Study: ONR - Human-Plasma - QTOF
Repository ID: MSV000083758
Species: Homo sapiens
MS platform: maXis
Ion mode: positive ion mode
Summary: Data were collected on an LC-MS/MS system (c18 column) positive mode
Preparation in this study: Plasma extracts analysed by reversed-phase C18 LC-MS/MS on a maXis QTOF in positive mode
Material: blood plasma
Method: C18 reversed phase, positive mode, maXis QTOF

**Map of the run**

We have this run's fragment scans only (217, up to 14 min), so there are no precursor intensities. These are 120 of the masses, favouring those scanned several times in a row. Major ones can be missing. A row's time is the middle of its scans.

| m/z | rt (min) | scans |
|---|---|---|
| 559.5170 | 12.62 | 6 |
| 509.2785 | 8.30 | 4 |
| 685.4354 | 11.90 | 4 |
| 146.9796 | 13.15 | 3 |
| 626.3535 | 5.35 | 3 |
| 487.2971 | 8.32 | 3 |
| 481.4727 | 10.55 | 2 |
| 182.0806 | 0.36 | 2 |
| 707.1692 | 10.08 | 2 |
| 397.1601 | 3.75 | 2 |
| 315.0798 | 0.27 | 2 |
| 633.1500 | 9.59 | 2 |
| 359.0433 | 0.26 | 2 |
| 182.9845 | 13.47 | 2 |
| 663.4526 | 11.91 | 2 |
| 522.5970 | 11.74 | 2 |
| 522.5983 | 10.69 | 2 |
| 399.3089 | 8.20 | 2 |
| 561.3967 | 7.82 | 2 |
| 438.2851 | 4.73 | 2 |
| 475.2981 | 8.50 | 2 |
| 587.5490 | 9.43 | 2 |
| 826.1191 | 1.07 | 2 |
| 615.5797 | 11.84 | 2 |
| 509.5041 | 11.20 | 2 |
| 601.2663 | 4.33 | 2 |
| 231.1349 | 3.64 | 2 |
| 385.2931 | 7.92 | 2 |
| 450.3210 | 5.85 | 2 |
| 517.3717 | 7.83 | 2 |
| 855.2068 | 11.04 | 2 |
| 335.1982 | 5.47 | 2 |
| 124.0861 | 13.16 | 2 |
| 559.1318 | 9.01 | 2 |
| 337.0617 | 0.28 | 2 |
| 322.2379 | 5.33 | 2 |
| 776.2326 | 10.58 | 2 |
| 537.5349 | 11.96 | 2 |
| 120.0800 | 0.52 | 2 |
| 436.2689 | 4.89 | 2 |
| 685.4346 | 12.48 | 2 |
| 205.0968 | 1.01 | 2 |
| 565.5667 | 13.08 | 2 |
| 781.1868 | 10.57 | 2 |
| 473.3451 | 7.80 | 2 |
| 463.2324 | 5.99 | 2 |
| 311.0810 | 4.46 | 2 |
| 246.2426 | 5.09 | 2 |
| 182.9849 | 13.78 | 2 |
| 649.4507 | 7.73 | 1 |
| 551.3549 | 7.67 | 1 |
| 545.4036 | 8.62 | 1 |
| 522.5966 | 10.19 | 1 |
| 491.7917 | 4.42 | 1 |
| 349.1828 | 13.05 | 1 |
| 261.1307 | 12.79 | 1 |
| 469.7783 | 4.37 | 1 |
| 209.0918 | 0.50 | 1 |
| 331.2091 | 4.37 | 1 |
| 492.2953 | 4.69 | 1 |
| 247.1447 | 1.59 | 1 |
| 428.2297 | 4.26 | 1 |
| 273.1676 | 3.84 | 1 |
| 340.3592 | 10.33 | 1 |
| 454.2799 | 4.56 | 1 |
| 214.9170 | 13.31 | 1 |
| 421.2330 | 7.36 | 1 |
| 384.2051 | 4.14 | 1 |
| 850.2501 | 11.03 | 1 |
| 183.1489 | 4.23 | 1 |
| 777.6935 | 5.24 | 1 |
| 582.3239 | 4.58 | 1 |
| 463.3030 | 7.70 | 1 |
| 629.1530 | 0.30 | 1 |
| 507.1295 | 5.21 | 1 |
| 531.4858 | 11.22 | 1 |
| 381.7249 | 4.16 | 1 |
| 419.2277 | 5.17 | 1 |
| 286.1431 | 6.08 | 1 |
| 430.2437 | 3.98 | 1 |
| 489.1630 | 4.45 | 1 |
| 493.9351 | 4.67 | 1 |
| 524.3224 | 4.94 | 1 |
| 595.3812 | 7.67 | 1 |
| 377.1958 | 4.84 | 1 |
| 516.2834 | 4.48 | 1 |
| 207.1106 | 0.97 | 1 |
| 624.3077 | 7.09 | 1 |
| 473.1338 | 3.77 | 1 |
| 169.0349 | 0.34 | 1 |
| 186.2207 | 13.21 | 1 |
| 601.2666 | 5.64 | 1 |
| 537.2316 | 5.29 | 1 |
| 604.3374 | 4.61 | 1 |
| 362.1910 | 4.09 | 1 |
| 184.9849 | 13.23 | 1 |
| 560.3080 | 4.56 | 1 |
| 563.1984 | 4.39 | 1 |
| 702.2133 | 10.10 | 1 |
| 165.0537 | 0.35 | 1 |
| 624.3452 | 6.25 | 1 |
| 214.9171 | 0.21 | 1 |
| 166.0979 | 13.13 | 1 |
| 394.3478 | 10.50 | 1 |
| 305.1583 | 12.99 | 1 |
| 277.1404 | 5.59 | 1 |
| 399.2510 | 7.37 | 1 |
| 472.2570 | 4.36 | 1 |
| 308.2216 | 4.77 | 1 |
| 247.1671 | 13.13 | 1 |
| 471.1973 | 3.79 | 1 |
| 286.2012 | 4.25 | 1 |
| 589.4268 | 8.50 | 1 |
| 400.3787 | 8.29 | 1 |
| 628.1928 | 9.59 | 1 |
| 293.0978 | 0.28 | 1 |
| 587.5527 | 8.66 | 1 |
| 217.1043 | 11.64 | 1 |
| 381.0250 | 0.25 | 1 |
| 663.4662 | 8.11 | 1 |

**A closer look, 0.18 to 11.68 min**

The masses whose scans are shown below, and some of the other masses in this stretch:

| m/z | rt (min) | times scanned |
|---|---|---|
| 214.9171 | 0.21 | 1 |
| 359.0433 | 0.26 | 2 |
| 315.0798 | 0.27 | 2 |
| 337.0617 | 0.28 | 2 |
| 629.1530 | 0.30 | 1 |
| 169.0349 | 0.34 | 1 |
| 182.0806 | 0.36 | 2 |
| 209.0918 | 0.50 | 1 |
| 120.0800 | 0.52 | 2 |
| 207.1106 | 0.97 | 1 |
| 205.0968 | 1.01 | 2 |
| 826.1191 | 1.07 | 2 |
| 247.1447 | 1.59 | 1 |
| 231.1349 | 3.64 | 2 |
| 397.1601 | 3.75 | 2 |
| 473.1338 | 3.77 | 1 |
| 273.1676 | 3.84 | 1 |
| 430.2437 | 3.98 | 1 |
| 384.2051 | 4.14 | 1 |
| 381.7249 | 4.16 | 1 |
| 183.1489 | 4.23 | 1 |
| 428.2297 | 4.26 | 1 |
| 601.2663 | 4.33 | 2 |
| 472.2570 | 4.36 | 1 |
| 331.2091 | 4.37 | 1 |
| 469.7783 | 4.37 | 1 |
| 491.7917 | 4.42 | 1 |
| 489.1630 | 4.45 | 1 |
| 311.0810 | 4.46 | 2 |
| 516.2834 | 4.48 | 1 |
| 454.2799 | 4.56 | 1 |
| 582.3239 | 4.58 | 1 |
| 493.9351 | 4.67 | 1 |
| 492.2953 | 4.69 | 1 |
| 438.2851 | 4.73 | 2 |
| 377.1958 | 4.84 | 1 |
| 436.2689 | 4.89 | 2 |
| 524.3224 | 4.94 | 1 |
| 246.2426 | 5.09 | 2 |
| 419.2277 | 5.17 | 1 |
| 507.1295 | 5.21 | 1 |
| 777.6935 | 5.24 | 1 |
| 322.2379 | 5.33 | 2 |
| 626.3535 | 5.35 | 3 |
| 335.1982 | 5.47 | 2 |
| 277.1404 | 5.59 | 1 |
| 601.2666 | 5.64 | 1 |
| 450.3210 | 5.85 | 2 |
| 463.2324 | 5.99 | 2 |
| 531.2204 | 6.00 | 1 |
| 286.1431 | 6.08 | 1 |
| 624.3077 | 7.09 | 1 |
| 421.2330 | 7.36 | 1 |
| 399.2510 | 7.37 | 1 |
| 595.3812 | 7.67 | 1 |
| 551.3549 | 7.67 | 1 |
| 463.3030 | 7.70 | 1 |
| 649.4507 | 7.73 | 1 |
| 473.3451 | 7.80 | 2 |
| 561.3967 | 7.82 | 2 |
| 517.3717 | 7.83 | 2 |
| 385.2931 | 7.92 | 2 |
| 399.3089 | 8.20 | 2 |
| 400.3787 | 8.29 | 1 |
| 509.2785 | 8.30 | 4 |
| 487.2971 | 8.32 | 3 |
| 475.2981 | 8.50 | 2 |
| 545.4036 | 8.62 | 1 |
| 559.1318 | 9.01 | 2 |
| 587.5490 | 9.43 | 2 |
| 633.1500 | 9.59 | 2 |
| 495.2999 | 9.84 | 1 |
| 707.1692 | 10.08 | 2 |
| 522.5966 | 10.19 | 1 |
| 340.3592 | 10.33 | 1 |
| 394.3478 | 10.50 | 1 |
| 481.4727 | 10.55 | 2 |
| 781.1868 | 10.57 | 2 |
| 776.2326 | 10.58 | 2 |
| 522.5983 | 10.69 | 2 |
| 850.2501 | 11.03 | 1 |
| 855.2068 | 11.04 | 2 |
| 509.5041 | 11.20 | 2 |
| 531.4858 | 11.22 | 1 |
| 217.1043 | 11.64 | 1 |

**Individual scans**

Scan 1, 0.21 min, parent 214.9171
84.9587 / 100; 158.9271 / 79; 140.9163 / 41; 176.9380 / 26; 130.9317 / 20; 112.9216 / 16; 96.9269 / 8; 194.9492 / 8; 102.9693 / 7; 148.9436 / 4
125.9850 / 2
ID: Reads as inorganic or metal-containing ion. Estimated probability 0.80.

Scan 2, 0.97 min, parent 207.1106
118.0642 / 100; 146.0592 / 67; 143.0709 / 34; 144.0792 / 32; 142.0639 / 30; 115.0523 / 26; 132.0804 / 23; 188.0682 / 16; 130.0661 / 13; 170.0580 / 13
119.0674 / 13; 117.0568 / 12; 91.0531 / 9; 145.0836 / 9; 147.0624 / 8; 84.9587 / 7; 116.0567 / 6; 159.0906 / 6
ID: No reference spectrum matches. No confident formula. Fragments with one fitting formula: 159.0906 C10H11N2+, 132.0804 C9H10N+, 118.0642 C8H8N+, 91.0531 C7H7+.

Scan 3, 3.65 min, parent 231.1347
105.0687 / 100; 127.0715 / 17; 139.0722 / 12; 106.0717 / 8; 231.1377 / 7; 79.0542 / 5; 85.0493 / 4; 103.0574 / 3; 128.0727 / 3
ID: Ion C11H15N6+, likely [M+H]+ of C11H14N6; structure open. Estimated probability 0.79. Likely class: Benzene and substituted derivatives.
Annotated peaks:
  m/z 79.0542 C6H7+
Structure candidates for C11H14N6 [M+H]+, most likely first:
  50% 2-N-[(2-methylphenyl)methyl]-1,3,5-triazine-2,4,6-triamine, Cc1ccccc1CNc1nc(N)nc(N)n1
  4% 2-N-[(4-methylphenyl)methyl]-1,3,5-triazine-2,4,6-triamine, Cc1ccc(CNc2nc(N)nc(N)n2)cc1
  46% none of these

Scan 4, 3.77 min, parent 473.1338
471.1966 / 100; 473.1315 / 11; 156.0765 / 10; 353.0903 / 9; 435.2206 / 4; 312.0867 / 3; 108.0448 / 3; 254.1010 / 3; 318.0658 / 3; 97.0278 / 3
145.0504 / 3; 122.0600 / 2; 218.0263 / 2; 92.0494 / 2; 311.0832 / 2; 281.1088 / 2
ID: Ion C18H25N4O9S+, likely [M+H]+ of C18H24N4O9S; structure open. Much of the strong signal is not assigned to this ion.

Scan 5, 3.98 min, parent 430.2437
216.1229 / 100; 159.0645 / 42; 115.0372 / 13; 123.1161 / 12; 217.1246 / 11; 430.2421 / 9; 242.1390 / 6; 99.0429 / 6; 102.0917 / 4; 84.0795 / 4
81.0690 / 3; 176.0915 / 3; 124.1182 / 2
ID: [M+H]+ of C21H35NO8, probably COC(=O)CCC(=O)OCCN1C(C)(C)CC(OC(=O)CCC(=O)OC)CC1(C)C. Estimated probability 0.78. Likely class: Carboxylic acids and derivatives.
Annotated peaks:
  m/z 430.2421 precursor
  m/z 242.1390 C12H20NO4+
  m/z 216.1229 C10H18NO4+
  m/z 159.0645 C7H11O4+ (piece *CCOC(=O)CCC(=O)OC)
  m/z 123.1161 C9H15+
  m/z 102.0917 C5H12NO+
  m/z 99.0429 C5H7O2+
  m/z 84.0795 C5H10N+ tetrahydropyridinium (piperidine type)
Structure candidates for C21H35NO8 [M+H]+, most likely first:
  78% COC(=O)CCC(=O)OCCN1C(C)(C)CC(OC(=O)CCC(=O)OC)CC1(C)C
  22% none of these

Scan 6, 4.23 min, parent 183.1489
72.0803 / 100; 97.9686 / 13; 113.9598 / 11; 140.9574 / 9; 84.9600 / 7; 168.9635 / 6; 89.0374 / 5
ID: Ion formula probably C10H19N2O+. Estimated probability 0.84.
Annotated peaks:
  m/z 89.0374 C7H5+
  m/z 72.0803 C4H10N+

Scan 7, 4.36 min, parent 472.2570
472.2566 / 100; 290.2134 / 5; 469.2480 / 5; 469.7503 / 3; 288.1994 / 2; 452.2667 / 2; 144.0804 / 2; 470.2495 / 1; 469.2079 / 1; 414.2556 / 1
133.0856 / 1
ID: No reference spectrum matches. No confident formula. Fragments with one fitting formula: 144.0804 C10H10N+, 133.0856 C6H13O3+.

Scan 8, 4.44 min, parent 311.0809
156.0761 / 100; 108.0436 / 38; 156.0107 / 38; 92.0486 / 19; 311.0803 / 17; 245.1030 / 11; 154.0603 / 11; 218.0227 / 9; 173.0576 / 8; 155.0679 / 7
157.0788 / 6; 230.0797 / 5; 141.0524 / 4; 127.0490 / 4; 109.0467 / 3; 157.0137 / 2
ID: [M+H]+ of C12H14N4O4S, probably Sulfadimethoxine, COc1cc(NS(=O)(=O)c2ccc(N)cc2)nc(OC)n1. Estimated probability 0.79. Likely class: Benzene and substituted derivatives.
Annotated peaks:
  m/z 311.0803 precursor
  m/z 245.1030 C12H13N4O2+
  m/z 218.0227 C6H8N3O4S+ (piece *S(=O)(=O)Nc1cc(OC)nc(OC)n1)
  m/z 156.0761 C6H10N3O2+ (piece *Nc1cc(OC)nc(OC)n1)
  m/z 156.0107 C6H6NO2S+ (piece *S(=O)(=O)c1ccc(N)cc1)
  m/z 154.0603 C6H8N3O2+ (piece *Nc1cc(OC)nc(OC)n1)
  m/z 108.0436 C6H6NO+
  m/z 92.0486 C6H6N+ (piece *c1ccc(N)cc1)
Structure candidates for C12H14N4O4S [M+H]+, most likely first:
  79% Sulfadimethoxine, COc1cc(NS(=O)(=O)c2ccc(N)cc2)nc(OC)n1
  9% sulphamoprine, COc1cc(OC)nc(NS(=O)(=O)c2ccc(N)cc2)n1
  5% Sulfadoxine, COc1ncnc(NS(=O)(=O)c2ccc(N)cc2)c1OC
  7% none of these

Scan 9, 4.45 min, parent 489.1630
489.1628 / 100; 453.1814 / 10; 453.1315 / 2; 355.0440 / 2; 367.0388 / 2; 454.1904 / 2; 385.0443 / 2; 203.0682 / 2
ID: Ion formula probably C24H31ClNaO7+. A better scan would help confirm this.

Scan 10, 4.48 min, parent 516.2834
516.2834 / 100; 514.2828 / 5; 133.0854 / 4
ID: Ion formula probably C22H46NO10S+. A better scan would help confirm this.

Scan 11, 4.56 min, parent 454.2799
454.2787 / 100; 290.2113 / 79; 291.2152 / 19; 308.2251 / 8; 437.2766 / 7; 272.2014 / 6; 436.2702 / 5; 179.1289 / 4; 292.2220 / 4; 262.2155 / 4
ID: Ion C24H40NO7+, likely [M+H]+ of C24H39NO7; structure open. Estimated probability 0.87.
Annotated peaks:
  m/z 454.2787 precursor
  m/z 290.2113 C18H28NO2+
  m/z 272.2014 C18H26NO+
  m/z 262.2155 C17H28NO+

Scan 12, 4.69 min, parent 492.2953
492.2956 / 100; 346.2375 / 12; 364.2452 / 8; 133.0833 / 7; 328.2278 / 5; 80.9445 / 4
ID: Ion formula probably C27H42NO7+. Estimated probability 0.87.
Annotated peaks:
  m/z 492.2956 precursor
  m/z 364.2452 C21H34NO4+
  m/z 346.2375 C21H32NO3+

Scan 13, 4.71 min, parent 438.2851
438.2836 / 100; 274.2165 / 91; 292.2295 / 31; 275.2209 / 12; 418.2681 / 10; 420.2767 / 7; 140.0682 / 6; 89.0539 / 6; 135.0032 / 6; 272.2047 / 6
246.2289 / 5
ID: Ion formula probably C24H40NO6+. A better scan would help confirm this. Estimated probability 0.71.
Annotated peaks:
  m/z 438.2836 precursor
  m/z 274.2165 C18H28NO+

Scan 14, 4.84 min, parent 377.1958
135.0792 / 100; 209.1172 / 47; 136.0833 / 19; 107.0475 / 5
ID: [M+H]+ of C21H28O6, probably Bisphenol A bis(2,3-dihydroxypropyl) ether, CC(C)(c1ccc(OCC(O)CO)cc1)c1ccc(OCC(O)CO)cc1. Estimated probability 0.85. Likely class: Benzene and substituted derivatives.
Annotated peaks:
  m/z 209.1172 C12H17O3+ (piece *C(C)(C)c1ccc(OCC(O)CO)cc1)
  m/z 135.0792 C9H11O+
  m/z 107.0475 C7H7O+
Structure candidates for C21H28O6 [M+H]+, most likely first:
  85% Bisphenol A bis(2,3-dihydroxypropyl) ether, CC(C)(c1ccc(OCC(O)CO)cc1)c1ccc(OCC(O)CO)cc1
  15% none of these

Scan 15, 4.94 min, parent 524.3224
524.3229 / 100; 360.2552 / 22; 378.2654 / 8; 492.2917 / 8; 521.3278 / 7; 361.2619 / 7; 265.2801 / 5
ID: Composition C28H46NO8+; not identified further. A better scan would help confirm this.

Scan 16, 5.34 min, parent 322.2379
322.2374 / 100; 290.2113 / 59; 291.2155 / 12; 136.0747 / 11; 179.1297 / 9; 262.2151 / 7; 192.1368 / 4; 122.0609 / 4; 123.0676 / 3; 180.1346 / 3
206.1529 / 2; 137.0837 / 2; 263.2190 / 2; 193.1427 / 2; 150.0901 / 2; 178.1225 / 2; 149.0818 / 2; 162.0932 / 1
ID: Tentatively methyl 12-(5-hydroxy-6-methyl-2-pyridinyl)dodecanoate, COC(=O)CCCCCCCCCCCc1ccc(O)c(C)n1 or a related isomer (C19H31NO3, [M+H]+). Estimated probability 0.50.
Annotated peaks:
  m/z 322.2374 precursor
  m/z 290.2113 C18H28NO2+
  m/z 262.2151 C17H28NO+
  m/z 192.1368 C12H18NO+
  m/z 179.1297 C11H17NO+•
  m/z 136.0747 C8H10NO+
Structure candidates for C19H31NO3 [M+H]+, most likely first:
  27% methyl 12-(5-hydroxy-6-methyl-2-pyridinyl)dodecanoate, COC(=O)CCCCCCCCCCCc1ccc(O)c(C)n1
  73% none of these

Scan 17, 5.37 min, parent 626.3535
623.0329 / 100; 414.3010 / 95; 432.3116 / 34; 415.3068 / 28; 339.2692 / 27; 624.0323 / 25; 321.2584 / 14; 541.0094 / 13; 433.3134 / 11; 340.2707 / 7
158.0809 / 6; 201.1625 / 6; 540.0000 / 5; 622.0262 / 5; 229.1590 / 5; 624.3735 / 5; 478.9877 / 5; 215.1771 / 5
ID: Ion C32H52NO11+, likely [M+H]+ of C32H51NO11; structure open.

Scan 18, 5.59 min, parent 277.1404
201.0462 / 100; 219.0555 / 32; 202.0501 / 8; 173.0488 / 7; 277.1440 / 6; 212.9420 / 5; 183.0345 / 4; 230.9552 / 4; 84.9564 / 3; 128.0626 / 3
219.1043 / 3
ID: Composition C14H22NaO4+; not identified further. Another ion of the same compound would help confirm this. Much of the strong signal is not assigned to this ion.

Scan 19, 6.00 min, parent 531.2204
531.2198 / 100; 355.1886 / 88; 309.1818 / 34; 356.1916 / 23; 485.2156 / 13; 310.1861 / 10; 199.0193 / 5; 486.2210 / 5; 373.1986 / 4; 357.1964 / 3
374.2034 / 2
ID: Ion C26H36NaO10+, likely [M+Na]+ of C26H36O10; structure open. Estimated probability 0.90.
Annotated peaks:
  m/z 531.2198 precursor
  m/z 199.0193 C6H8NaO6+

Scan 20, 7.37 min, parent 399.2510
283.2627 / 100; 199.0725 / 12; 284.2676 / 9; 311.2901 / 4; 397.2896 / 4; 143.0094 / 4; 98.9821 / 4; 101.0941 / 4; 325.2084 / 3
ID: Ion formula probably C18H40O7P+. Much of the strong signal is not assigned to this ion.

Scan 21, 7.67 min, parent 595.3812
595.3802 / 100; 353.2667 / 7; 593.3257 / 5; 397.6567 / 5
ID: Composition C31H56NaO9+; not identified further. Another ion of the same compound would help confirm this.

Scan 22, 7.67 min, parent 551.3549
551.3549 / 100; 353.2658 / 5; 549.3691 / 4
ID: Ion C29H52NaO8+, likely [M+Na]+ of C29H52O8; structure open. Another ion of the same compound would help confirm this. Estimated probability 0.85.

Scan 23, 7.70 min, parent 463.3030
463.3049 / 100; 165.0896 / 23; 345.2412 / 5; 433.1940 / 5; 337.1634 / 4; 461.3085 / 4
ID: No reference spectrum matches. Candidate ion formulas, none certain: C27H43O6+ 0.11.

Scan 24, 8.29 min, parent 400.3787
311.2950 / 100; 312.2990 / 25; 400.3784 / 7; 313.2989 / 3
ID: Tentatively 2-hydroxyethyl-dimethyl-(2-octadecanoyloxyethyl)azanium, CCCCCCCCCCCCCCCCCC(=O)OCC[N+](C)(C)CCO or a related isomer (C24H50NO3, [M]+). Estimated probability 0.59.
Annotated peaks:
  m/z 400.3784 precursor
  m/z 311.2950 C20H39O2+

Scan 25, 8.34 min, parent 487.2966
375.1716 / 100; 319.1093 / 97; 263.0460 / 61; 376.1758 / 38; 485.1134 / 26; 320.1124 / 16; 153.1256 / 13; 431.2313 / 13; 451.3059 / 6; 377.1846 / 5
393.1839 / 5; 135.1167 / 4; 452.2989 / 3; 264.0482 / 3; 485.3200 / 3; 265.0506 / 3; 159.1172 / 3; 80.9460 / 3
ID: [M+H]+ of C29H43O4P; best candidate, uncertain: CC(C)(C)c1cc2c(c(C(C)(C)C)c1)OP(=O)(O)Oc1c(cc(C(C)(C)C)cc1C(C)(C)C)C2. Estimated probability 0.58. Likely class: Organic phosphoric acids and derivatives.
Annotated peaks:
  m/z 431.2313 C25H36O4P+
  m/z 377.1846 C21H30O4P+
  m/z 375.1716 C21H28O4P+
  m/z 319.1093 C17H20O4P+
  m/z 153.1256 C10H17O+
Structure candidates for C29H43O4P [M+H]+, most likely first:
  58% CC(C)(C)c1cc2c(c(C(C)(C)C)c1)OP(=O)(O)Oc1c(cc(C(C)(C)C)cc1C(C)(C)C)C2
  42% none of these

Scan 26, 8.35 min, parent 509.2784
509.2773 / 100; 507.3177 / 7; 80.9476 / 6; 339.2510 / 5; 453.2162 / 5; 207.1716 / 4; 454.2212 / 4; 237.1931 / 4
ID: Elutes with scan 25, and the two masses fit one molecule, C29H43O4P, as [M+H]+ there and [M+Na]+ here. The ion is then C29H43NaO4P+.

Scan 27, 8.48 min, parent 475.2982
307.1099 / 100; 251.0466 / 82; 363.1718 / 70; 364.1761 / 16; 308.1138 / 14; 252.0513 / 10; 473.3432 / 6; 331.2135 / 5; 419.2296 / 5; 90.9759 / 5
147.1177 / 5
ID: Ion C28H44O4P+, likely [M+H]+ of C28H43O4P; structure open. Estimated probability 0.90. Likely class: Organic phosphoric acids and derivatives.
Annotated peaks:
  m/z 419.2296 C24H36O4P+
  m/z 363.1718 C20H28O4P+
  m/z 307.1099 C16H20O4P+

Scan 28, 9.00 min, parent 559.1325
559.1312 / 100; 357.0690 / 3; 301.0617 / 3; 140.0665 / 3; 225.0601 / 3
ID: Reads as siloxane background ion. A better scan would help confirm this. Estimated probability 0.93.

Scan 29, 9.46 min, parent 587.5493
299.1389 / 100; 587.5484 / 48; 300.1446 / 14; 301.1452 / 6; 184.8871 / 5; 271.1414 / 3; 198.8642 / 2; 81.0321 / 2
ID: Ion formula probably C36H72N2NaO2+. Another ion of the same compound would help confirm this.

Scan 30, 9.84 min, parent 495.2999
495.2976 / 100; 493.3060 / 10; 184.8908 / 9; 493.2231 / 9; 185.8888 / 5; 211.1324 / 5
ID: Ion formula probably C33H39N2O2+.

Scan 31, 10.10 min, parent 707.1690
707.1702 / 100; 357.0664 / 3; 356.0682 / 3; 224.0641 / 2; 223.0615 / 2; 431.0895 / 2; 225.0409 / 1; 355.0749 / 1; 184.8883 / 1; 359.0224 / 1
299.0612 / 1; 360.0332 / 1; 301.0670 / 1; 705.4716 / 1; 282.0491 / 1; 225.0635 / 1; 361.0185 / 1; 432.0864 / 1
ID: Reads as siloxane background ion. A better scan would help confirm this. Estimated probability 0.93.

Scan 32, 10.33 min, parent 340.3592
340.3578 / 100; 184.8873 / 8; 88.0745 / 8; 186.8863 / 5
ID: Ion formula probably C22H46NO+. A better scan would help confirm this.

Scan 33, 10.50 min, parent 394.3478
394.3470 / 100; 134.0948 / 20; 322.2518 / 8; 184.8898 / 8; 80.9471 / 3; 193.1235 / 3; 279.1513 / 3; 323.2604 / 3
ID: [M+H]+ of C28H43N; best candidate, uncertain: DODPA, CC(C)(C)CC(C)(C)c1ccc(Nc2ccc(C(C)(C)CC(C)(C)C)cc2)cc1. Estimated probability 0.55. Likely class: Benzene and substituted derivatives.
Annotated peaks:
  m/z 394.3470 precursor
  m/z 323.2604 C23H33N+•
  m/z 322.2518 C23H32N+
  m/z 134.0948 C9H12N+
Structure candidates for C28H43N [M+H]+, most likely first:
  55% DODPA, CC(C)(C)CC(C)(C)c1ccc(Nc2ccc(C(C)(C)CC(C)(C)C)cc2)cc1
  5% CCCCCC(C)(C)c1ccc(Nc2ccc(C(C)(C)CCCCC)cc2)cc1
  40% none of these

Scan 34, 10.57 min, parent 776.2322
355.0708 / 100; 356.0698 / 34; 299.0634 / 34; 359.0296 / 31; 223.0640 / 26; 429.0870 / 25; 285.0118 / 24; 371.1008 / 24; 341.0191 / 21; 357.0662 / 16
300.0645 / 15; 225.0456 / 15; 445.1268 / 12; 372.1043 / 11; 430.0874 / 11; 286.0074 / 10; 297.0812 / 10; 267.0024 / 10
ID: Reads as siloxane background ion. Estimated probability 0.95.

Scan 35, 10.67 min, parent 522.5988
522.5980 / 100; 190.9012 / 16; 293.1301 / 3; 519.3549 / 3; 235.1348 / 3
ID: Ion formula probably C36H76N+.

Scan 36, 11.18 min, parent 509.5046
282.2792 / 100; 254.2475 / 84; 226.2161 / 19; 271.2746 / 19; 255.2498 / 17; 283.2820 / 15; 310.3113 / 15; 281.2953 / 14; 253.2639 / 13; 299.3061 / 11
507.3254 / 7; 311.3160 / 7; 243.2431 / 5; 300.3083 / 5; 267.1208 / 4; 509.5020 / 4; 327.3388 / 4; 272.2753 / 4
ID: Tentatively N-[2-(tetradecanoylamino)ethyl]hexadecanamide, CCCCCCCCCCCCCCCC(=O)NCCNC(=O)CCCCCCCCCCCCC or a related isomer (C32H64N2O2, [M+H]+). Estimated probability 0.50. Likely class: Fatty Acyls.
Annotated peaks:
  m/z 509.5020 precursor
  m/z 299.3061 C18H39N2O+
  m/z 282.2792 C18H36NO+
  m/z 281.2953 C18H37N2+
  m/z 271.2746 C16H35N2O+
  m/z 254.2475 C16H32NO+
  m/z 253.2639 C16H33N2+
  m/z 243.2431 C14H31N2O+
  m/z 226.2161 C14H28NO+

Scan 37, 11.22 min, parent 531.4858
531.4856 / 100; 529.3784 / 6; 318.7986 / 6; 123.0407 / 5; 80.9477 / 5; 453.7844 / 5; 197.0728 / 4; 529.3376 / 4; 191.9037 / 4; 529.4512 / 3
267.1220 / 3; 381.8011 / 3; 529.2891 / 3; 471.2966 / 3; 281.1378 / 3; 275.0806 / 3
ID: Comes out with scan 36, and together they fit one molecule, C32H64N2O2, as [M+H]+ there and [M+Na]+ here. That would make the ion C32H64N2NaO2+.

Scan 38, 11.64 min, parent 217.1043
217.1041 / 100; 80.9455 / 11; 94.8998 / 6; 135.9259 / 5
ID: Reads as inorganic or metal-containing ion. A better scan would help confirm this. Estimated probability 0.76.

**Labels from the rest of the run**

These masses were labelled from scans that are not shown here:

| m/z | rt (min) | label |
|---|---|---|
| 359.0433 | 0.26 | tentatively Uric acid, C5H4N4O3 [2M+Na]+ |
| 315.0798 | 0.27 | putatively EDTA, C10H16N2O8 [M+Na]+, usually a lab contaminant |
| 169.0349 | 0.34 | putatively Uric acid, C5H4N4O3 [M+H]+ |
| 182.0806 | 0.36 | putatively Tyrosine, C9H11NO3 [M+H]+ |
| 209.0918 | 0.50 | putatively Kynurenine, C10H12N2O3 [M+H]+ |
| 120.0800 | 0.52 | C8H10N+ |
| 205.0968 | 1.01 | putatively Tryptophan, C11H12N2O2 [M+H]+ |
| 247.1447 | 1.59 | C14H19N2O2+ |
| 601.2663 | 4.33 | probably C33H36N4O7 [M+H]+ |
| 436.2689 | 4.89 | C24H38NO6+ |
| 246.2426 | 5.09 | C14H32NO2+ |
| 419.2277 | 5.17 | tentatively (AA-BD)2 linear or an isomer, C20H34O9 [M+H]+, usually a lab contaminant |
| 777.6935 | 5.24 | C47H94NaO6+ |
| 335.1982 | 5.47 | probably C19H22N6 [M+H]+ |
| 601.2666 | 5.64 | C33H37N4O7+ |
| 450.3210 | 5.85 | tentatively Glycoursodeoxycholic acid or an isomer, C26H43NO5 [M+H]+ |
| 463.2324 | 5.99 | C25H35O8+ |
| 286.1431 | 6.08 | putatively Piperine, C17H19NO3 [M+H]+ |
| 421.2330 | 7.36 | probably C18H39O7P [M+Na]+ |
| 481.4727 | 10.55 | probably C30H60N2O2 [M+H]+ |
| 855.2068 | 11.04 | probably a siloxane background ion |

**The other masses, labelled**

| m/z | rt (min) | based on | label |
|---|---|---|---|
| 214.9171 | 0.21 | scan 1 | probably an inorganic or metal-containing ion |
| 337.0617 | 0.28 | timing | probably [M+2Na-H]+ of the molecule that gives 315.0798 (putatively EDTA), usually a lab contaminant |
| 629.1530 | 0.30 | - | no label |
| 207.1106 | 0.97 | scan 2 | no label |
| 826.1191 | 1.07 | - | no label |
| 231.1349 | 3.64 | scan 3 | probably C11H14N6 [M+H]+ |
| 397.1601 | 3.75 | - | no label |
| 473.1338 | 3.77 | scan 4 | probably C18H24N4O9S [M+H]+ (the spectrum may be mixed) |
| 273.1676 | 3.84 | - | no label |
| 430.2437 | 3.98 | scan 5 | likely COC(=O)CCC(=O)OCCN1C(C)(C)CC(OC(=O)CCC(=O)OC)CC1(C)C, C21H35NO8 [M+H]+, usually a lab contaminant |
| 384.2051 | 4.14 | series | likely a PEG-type polymer or detergent, one of a series 44.026 Da apart in neutral mass |
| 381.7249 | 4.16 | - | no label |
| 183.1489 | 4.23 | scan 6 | tentatively C10H19N2O+ |
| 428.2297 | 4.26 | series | likely a PEG-type polymer or detergent, one of a series 44.026 Da apart in neutral mass |
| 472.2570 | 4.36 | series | likely a PEG-type polymer or detergent, one of a series 44.026 Da apart in neutral mass |
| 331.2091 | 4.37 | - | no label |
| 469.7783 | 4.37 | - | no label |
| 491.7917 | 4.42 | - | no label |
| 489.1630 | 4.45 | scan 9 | tentatively C24H31ClNaO7+ |
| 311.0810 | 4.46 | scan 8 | likely Sulfadimethoxine, C12H14N4O4S [M+H]+, often an added standard |
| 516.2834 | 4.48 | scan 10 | tentatively C22H46NO10S+, in a PEG-type series, so probably a contaminant |
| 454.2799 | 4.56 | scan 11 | probably C24H39NO7 [M+H]+ |
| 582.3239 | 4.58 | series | likely a PEG-type polymer or detergent, one of a series 44.026 Da apart in neutral mass |
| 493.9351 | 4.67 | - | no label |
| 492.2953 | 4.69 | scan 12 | tentatively C27H42NO7+ |
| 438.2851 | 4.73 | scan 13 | tentatively C24H40NO6+ |
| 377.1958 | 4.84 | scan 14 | likely Bisphenol A bis(2,3-dihydroxypropyl) ether, C21H28O6 [M+H]+, usually a lab contaminant |
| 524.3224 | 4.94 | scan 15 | probably C28H46NO8+ |
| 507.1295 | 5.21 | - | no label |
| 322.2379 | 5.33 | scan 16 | tentatively methyl 12-(5-hydroxy-6-methyl-2-pyridinyl)dodecanoate or an isomer, C19H31NO3 [M+H]+ |
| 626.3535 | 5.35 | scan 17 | probably C32H51NO11 [M+H]+ |
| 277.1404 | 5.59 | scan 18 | probably C14H22NaO4+ (the spectrum may be mixed) |
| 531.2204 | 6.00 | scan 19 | probably C26H36O10 [M+Na]+ |
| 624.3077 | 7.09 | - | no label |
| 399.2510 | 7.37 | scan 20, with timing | probably [M+H]+ of the molecule that gives 421.2330 (C18H39O7P) |
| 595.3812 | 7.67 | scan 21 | probably C31H56NaO9+ |
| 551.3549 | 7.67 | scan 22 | probably C29H52O8 [M+Na]+ |
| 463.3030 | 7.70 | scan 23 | no label |
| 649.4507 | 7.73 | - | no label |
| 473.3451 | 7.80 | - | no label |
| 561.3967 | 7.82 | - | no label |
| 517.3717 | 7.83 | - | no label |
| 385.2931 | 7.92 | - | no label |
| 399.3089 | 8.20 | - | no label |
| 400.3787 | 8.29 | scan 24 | tentatively 2-hydroxyethyl-dimethyl-(2-octadecanoyloxyethyl)azanium or an isomer, C24H50NO3 [M]+, usually a lab contaminant |
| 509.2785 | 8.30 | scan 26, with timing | probably [M+Na]+ of the molecule that gives 487.2971 (C29H43O4P), usually a lab contaminant |
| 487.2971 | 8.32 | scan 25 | tentatively CC(C)(C)c1cc2c(c(C(C)(C)C)c1)OP(=O)(O)Oc1c(cc(C(C)(C)C)cc1C(C)(C)C)C2, C29H43O4P [M+H]+, usually a lab contaminant |
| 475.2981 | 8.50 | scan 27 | probably C28H43O4P [M+H]+ |
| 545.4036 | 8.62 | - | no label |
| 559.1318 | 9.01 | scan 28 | probably a siloxane background ion |
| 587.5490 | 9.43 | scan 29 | tentatively C36H72N2NaO2+ |
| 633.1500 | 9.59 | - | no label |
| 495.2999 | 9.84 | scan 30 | tentatively C33H39N2O2+ |
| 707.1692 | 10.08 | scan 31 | probably a siloxane background ion |
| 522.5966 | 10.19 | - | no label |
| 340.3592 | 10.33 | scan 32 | tentatively C22H46NO+ |
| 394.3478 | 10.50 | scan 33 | tentatively DODPA, C28H43N [M+H]+, usually a lab contaminant |
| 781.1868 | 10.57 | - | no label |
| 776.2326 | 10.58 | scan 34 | probably a siloxane background ion |
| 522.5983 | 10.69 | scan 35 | tentatively C36H76N+ |
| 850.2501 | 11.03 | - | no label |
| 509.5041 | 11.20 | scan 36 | tentatively N-[2-(tetradecanoylamino)ethyl]hexadecanamide or an isomer, C32H64N2O2 [M+H]+, usually a lab contaminant |
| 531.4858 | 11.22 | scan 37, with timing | probably [M+Na]+ of the molecule that gives 509.5041 (C32H64N2O2), usually a lab contaminant |
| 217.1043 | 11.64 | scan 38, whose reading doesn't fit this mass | no label |

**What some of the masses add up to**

- At 0.27 min, 2 masses probably come from one molecule, putatively EDTA (C10H16N2O8), usually a lab contaminant: 315.0798 [M+Na]+ and 337.0617 [M+2Na-H]+.
- At 7.36 min, 2 masses probably come from one molecule, C18H39O7P: 421.2330 [M+Na]+ and 399.2510 [M+H]+.
- At 8.32 min, 2 masses probably come from one molecule, tentatively CC(C)(C)c1cc2c(c(C(C)(C)C)c1)OP(=O)(O)Oc1c(cc(C(C)(C)C)cc1C(C)(C)C)C2 (C29H43O4P), usually a lab contaminant: 487.2971 [M+H]+ and 509.2785 [M+Na]+.
- At 11.20 min, 2 masses probably come from one molecule, tentatively N-[2-(tetradecanoylamino)ethyl]hexadecanamide or an isomer (C32H64N2O2), usually a lab contaminant: 509.5041 [M+H]+ and 531.4858 [M+Na]+.